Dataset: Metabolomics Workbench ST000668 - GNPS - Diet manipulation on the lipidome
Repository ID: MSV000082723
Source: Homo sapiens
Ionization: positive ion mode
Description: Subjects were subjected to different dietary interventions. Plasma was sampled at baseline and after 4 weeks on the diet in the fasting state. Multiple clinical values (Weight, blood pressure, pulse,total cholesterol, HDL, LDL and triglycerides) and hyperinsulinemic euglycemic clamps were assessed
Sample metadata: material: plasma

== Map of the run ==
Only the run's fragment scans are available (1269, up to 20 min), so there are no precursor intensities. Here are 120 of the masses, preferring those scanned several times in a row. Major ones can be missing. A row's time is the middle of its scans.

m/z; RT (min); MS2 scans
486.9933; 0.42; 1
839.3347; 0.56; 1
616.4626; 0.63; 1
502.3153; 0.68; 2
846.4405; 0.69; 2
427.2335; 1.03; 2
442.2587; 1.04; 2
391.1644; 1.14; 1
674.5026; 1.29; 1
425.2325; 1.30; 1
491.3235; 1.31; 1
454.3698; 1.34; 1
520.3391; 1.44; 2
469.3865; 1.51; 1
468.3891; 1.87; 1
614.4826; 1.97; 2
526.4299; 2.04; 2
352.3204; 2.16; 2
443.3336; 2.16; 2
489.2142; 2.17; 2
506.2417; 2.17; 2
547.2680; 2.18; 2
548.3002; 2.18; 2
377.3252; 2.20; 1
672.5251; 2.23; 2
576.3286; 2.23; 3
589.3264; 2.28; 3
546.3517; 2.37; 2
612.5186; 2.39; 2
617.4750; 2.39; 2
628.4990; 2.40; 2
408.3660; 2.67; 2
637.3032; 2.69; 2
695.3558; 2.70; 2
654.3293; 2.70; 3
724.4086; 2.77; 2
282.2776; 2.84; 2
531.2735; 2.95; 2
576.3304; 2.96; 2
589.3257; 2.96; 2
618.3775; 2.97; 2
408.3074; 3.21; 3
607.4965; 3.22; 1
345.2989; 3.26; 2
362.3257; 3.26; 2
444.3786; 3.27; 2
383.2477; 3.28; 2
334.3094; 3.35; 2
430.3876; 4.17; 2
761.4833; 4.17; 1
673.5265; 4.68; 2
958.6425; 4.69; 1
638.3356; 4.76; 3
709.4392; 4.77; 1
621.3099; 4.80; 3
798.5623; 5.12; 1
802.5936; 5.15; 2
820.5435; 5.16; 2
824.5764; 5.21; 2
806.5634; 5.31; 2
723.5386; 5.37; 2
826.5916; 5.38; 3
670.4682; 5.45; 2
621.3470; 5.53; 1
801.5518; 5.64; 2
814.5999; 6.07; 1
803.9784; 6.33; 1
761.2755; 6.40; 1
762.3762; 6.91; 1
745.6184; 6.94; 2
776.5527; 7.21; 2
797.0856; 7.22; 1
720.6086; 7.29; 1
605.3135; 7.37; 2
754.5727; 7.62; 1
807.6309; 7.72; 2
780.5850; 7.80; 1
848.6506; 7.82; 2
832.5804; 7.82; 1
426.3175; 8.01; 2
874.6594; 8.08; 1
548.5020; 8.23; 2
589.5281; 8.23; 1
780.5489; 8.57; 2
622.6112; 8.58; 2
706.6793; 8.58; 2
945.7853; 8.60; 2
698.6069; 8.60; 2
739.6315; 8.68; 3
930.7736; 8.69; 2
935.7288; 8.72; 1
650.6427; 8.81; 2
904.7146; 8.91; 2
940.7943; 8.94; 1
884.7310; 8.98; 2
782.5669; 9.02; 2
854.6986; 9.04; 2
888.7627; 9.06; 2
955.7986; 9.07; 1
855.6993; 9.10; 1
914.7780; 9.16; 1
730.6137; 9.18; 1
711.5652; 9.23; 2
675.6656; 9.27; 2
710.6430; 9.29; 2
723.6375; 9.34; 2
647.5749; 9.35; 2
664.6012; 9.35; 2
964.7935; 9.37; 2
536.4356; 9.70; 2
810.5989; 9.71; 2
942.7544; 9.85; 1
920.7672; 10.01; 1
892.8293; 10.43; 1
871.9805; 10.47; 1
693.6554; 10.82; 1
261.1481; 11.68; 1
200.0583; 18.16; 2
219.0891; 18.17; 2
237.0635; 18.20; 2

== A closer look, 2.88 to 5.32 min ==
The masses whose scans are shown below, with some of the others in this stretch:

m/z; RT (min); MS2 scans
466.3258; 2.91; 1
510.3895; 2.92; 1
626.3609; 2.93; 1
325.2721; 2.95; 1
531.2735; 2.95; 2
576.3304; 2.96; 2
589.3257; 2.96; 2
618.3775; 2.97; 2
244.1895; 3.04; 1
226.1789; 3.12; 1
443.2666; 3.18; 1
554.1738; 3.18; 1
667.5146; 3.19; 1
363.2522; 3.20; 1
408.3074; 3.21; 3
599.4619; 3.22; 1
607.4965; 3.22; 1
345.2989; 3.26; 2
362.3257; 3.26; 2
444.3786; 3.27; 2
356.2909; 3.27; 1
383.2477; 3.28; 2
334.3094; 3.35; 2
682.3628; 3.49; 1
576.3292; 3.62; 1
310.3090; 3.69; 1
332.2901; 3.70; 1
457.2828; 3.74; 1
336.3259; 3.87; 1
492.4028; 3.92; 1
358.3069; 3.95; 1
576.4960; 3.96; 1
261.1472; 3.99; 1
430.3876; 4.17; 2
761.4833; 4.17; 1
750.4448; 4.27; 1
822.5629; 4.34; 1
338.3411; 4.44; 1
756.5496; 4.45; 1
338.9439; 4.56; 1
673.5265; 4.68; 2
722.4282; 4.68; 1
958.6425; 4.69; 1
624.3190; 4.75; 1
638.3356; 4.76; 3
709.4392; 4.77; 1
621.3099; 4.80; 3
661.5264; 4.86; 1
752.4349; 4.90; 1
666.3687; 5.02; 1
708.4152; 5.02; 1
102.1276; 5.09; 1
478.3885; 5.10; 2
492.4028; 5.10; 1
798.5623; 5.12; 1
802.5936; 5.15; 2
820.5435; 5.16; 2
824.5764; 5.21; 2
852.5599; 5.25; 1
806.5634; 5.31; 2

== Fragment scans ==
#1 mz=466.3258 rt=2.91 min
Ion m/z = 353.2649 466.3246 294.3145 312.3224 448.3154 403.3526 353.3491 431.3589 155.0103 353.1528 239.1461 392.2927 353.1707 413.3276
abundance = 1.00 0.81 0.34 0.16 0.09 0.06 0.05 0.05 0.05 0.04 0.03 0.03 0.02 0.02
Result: Best ion formula, uncertain: C23H49NO6P+. A better scan would help confirm this.

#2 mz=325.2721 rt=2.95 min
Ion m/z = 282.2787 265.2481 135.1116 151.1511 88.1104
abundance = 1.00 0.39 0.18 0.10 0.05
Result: Best ion formula, uncertain: C20H37O3+. May be an in-source fragment. Some main peaks are unassigned, so the spectrum may be mixed.

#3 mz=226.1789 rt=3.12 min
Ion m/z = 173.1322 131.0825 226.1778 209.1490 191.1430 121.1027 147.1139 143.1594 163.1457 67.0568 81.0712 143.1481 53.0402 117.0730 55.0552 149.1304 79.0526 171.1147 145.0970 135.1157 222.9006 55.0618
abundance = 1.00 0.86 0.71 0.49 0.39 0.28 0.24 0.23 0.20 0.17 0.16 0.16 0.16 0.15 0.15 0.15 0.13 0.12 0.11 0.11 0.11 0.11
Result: Ion formula C13H24NO2+; adduct and structure open. A better scan would help confirm this. Some main peaks are unassigned, so the spectrum may be mixed.

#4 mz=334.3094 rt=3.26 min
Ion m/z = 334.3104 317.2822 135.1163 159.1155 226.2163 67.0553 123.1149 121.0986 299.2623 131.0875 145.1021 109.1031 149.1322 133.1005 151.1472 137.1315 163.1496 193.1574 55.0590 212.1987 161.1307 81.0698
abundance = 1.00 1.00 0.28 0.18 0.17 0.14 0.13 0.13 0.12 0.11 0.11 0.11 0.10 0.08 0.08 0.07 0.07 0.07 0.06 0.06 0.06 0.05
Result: Ion formula C22H40NO+; adduct and structure open. Estimated probability 0.96.
Annotated peaks: m/z 334.3104 precursor | m/z 317.2822 C22H37O+ (NH3 lost) | m/z 226.2163 C14H28NO+ (C8H12 lost) | m/z 193.1574 C13H21O+ (C9H19N lost) | m/z 159.1155 C12H15+ | m/z 151.1472 C11H19+ (C11H21NO lost) | m/z 149.1322 C11H17+ (C11H23NO lost) | m/z 137.1315 C10H17+ (C12H23NO lost) | m/z 135.1163 C10H15+ (C12H25NO lost) | m/z 133.1005 C10H13+ | m/z 81.0698 C6H9+

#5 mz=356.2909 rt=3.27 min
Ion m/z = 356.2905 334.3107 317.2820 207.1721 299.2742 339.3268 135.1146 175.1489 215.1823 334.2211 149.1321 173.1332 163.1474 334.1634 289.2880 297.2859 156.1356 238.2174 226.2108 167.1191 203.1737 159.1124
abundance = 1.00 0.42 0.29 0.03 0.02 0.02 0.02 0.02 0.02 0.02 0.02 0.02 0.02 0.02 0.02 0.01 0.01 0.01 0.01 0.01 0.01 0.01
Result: Ion formula C22H39NNaO+; adduct and structure open. This ion alone may not settle the call.

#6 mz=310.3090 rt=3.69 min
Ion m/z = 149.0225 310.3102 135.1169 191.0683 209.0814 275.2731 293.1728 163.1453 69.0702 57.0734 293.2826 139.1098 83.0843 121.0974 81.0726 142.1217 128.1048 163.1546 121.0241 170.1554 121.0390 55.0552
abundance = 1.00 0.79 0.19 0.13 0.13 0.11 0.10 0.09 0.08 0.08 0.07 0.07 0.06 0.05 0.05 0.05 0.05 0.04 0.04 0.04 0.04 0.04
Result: Best ion formula, uncertain: C20H40NO+. A better scan would help confirm this. Some main peaks are unassigned, so the spectrum may be mixed.

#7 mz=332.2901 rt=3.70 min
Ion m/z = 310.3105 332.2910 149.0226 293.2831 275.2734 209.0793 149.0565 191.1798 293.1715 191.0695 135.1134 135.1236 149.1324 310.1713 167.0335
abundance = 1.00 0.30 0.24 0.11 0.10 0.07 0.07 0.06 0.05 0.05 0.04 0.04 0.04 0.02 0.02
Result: Best ion formula, uncertain: C20H39NNaO+. Some main peaks are unassigned, so the spectrum may be mixed.

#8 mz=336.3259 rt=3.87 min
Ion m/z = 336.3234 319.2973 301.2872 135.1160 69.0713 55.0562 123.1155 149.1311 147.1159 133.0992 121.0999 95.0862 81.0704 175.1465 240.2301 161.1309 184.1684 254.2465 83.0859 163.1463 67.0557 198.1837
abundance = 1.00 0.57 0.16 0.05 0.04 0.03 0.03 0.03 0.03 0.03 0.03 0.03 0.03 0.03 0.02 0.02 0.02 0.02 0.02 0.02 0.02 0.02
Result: Best ion formula, uncertain: C22H42NO+. Estimated probability 0.83.
Annotated peaks: m/z 336.3234 precursor | m/z 319.2973 C22H39O+ (NH3 lost) | m/z 301.2872 C22H37+ (H2O + NH3 lost) | m/z 240.2301 C15H30NO+ (C7H12 lost) | m/z 184.1684 C11H22NO+ (C11H20 lost) | m/z 175.1465 C13H19+ | m/z 149.1311 C11H17+ (C11H25NO lost) | m/z 147.1159 C11H15+ | m/z 135.1160 C10H15+ | m/z 123.1155 C9H15+ | m/z 121.0999 C9H13+ | m/z 95.0862 C7H11+ | m/z 81.0704 C6H9+

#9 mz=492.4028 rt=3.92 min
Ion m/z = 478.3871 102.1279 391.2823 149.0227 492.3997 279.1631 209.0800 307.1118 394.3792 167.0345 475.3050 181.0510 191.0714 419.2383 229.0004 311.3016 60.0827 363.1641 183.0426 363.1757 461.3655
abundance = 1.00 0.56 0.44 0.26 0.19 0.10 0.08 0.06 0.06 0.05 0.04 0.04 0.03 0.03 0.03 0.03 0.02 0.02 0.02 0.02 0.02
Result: Ion formula C30H54NO4+; adduct and structure open. Estimated probability 0.93.
Annotated peaks: m/z 492.3997 precursor | m/z 478.3871 C29H52NO4+ (CH2 lost) | m/z 391.2823 C24H39O4+ (C6H15N lost) | m/z 209.0800 C11H13O4+ | m/z 149.0227 C8H5O3+ | m/z 102.1279 C6H16N+

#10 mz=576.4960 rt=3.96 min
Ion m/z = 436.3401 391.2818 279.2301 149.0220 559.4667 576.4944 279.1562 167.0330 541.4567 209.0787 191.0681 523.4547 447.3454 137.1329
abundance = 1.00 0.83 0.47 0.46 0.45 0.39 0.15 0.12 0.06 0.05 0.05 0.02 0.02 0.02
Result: Ion formula C36H66NO4+; adduct and structure open. Estimated probability 0.96.
Annotated peaks: m/z 576.4944 precursor | m/z 541.4567 C36H61O3+ (H2O + NH3 lost) | m/z 436.3401 C26H46NO4+ (C10H20 lost) | m/z 391.2818 C24H39O4+ (C12H27N lost) | m/z 279.2301 C18H31O2+ | m/z 167.0330 C8H7O4+ | m/z 149.0220 C8H5O3+

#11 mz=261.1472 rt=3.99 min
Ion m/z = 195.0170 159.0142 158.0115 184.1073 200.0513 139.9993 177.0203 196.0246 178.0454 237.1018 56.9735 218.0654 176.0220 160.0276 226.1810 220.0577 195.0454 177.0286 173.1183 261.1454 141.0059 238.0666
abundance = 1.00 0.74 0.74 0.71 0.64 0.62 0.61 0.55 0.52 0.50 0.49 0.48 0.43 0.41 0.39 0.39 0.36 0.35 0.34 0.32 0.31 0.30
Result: Best ion formula, uncertain: C16H21O3+. A better scan would help confirm this. Some main peaks are unassigned, so the spectrum may be mixed.

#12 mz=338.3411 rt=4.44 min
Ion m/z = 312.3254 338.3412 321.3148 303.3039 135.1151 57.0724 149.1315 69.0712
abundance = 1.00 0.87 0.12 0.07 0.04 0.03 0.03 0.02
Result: Ion formula C22H44NO+; adduct and structure open. Estimated probability 1.00.
Annotated peaks: m/z 338.3412 precursor | m/z 321.3148 C22H41O+ (NH3 lost) | m/z 312.3254 C20H42NO+ (C2H2 lost) | m/z 303.3039 C22H39+ (H2O + NH3 lost)

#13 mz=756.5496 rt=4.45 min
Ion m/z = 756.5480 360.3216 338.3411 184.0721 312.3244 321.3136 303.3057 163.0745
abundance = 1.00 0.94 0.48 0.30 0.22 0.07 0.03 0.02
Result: Best ion formula, uncertain: C42H79NO8P+. A better scan would help confirm this. Estimated probability 0.77.
Annotated peaks: m/z 756.5480 precursor | m/z 338.3411 C22H44NO+ | m/z 321.3136 C22H41O+ | m/z 312.3244 C20H42NO+ | m/z 184.0721 C5H15NO4P+

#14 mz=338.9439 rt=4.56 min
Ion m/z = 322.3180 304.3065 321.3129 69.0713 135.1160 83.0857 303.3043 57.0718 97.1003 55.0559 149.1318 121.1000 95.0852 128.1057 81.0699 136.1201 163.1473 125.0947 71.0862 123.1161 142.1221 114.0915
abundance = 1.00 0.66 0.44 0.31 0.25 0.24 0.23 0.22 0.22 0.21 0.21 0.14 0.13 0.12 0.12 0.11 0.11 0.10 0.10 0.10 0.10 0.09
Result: By mass alone: 135.1160 C10H15+, 123.1161 C9H15+, 121.1000 C9H13+, 114.0915 C6H12NO+, 97.1003 C7H13+, 95.0852 C7H11+, 83.0857 C6H11+, 81.0699 C6H9+, 71.0862 C5H11+. No confident formula. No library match.

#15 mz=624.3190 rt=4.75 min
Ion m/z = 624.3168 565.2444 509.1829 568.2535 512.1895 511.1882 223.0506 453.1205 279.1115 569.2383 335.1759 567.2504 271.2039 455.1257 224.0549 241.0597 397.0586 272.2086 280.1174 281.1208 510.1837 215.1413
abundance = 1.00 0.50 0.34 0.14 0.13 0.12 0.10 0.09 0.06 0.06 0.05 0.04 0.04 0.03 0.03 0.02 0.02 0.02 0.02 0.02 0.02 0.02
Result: Mass differences fit C4H8 to 568.2535, C3H9N to 565.2444. Ranked ion formulas (unconfirmed): C32H50NO9S+, score 0.08. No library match.

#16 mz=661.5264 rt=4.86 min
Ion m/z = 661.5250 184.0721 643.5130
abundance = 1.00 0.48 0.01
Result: C36H74N2O6P+; most likely C36H73N2O6P as [M+H]+. No structure assigned. Estimated probability 0.99.
Annotated peaks: m/z 661.5250 precursor | m/z 184.0721 C5H15NO4P+

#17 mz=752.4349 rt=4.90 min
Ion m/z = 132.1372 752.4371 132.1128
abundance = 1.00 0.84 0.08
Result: By mass alone: 132.1372 C7H18NO+, 132.1128 C5H14N3O+. No confident formula. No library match.

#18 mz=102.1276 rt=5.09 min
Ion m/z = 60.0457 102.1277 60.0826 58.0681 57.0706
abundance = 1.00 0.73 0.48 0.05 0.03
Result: Best ion formula, uncertain: C6H16N+. Some main peaks are unassigned, so the spectrum may be mixed.

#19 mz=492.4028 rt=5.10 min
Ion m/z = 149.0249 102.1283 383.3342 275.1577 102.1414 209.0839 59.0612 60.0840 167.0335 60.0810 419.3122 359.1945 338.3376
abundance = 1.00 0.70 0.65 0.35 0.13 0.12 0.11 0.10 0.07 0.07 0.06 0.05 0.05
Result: Best ion formula, uncertain: C30H54NO4+. The call may need more than this one scan.

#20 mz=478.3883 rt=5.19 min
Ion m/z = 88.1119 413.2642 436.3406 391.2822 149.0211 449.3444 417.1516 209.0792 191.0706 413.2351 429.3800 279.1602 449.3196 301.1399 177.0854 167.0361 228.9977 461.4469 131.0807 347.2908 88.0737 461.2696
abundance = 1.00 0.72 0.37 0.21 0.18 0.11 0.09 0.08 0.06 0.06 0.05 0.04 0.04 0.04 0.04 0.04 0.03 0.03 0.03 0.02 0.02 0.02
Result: Ion formula C29H52NO4+; adduct and structure open. A better scan would help confirm this. Estimated probability 0.95.
Annotated peaks: m/z 436.3406 C26H46NO4+ (C3H6 lost) | m/z 391.2822 C24H39O4+ (C5H13N lost) | m/z 209.0792 C11H13O4+ | m/z 191.0706 C11H11O3+ | m/z 88.1119 C5H14N+

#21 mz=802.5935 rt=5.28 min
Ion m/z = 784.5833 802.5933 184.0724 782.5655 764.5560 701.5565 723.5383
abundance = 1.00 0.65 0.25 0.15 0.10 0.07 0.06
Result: A weak lead: PC 36:2;O, C44H84NO9P, [M+H]+. Estimated probability 0.59.
Annotated peaks: m/z 802.5933 precursor | m/z 784.5833 C44H83NO8P+ (H2O lost) | m/z 184.0724 C5H15NO4P+

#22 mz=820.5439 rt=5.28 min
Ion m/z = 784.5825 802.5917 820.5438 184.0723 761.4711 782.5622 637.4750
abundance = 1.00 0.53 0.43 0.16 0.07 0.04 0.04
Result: Best ion formula, uncertain: C46H79NO9P+. A better scan would help confirm this. Some main peaks are unassigned, so the spectrum may be mixed.

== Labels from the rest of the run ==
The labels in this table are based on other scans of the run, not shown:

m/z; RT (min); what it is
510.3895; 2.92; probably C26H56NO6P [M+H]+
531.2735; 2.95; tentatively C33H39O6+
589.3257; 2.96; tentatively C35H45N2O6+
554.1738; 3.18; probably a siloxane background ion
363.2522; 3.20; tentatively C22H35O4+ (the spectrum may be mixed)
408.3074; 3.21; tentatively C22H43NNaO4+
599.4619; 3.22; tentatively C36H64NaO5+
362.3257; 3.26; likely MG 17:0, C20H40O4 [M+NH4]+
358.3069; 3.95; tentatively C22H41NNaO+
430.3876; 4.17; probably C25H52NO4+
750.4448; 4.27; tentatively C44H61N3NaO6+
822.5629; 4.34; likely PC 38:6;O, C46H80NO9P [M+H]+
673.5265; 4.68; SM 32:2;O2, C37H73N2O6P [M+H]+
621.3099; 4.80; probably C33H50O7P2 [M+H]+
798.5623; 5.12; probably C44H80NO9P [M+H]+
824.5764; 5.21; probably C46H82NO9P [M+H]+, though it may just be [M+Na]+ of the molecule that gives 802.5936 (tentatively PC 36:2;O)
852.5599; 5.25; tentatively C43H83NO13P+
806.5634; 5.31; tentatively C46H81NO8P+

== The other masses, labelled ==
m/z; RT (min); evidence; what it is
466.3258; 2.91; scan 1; tentatively C23H49NO6P+
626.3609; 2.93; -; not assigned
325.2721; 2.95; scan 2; tentatively C20H37O3+ (the spectrum may be mixed)
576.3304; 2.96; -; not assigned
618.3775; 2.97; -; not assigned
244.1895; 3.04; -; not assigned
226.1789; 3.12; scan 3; probably C13H24NO2+ (the spectrum may be mixed)
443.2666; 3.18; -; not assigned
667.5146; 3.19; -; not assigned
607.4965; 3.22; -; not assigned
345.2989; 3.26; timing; probably [M+H]+ of the molecule that gives 362.3257 (likely MG 17:0)
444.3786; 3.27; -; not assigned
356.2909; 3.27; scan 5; probably C22H39NNaO+
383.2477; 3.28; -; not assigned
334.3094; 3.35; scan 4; C22H40NO+
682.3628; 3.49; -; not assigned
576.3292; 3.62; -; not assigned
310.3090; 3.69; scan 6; tentatively C20H40NO+ (the spectrum may be mixed)
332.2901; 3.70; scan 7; tentatively C20H39NNaO+ (the spectrum may be mixed)
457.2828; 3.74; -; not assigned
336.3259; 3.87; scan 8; tentatively C22H42NO+
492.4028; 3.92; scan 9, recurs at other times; C30H54NO4+ (perhaps background, or a peak's tail)
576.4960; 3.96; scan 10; C36H66NO4+
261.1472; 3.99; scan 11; tentatively C16H21O3+ (the spectrum may be mixed)
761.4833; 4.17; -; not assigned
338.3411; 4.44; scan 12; C22H44NO+
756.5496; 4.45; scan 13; tentatively C42H79NO8P+
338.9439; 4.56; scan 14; not assigned
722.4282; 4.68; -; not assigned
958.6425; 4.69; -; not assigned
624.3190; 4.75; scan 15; not assigned
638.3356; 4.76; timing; probably [M+NH4]+ of the molecule that gives 621.3099 (C33H50O7P2)
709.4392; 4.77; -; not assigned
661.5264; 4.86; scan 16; probably C36H73N2O6P [M+H]+
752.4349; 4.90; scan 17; not assigned
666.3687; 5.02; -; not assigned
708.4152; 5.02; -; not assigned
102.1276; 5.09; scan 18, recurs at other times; tentatively C6H16N+ (the spectrum may be mixed) (perhaps background, or a peak's tail)
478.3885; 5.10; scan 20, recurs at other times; probably C29H52NO4+ (perhaps background, or a peak's tail)
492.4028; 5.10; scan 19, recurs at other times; tentatively C30H54NO4+ (perhaps background, or a peak's tail)
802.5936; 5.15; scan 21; tentatively PC 36:2;O, C44H84NO9P [M+H]+
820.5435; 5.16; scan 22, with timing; tentatively C46H79NO9P+ (the spectrum may be mixed), though it may just be [M+Na]+ of the molecule that gives 798.5623 (C44H80NO9P)

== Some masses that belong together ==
- At 3.26 min, 2 masses probably come from one molecule, likely MG 17:0 (C20H40O4): 362.3257 [M+NH4]+ and 345.2989 [M+H]+.
- At 4.80 min, 2 masses probably come from one molecule, C33H50O7P2: 621.3099 [M+H]+ and 638.3356 [M+NH4]+.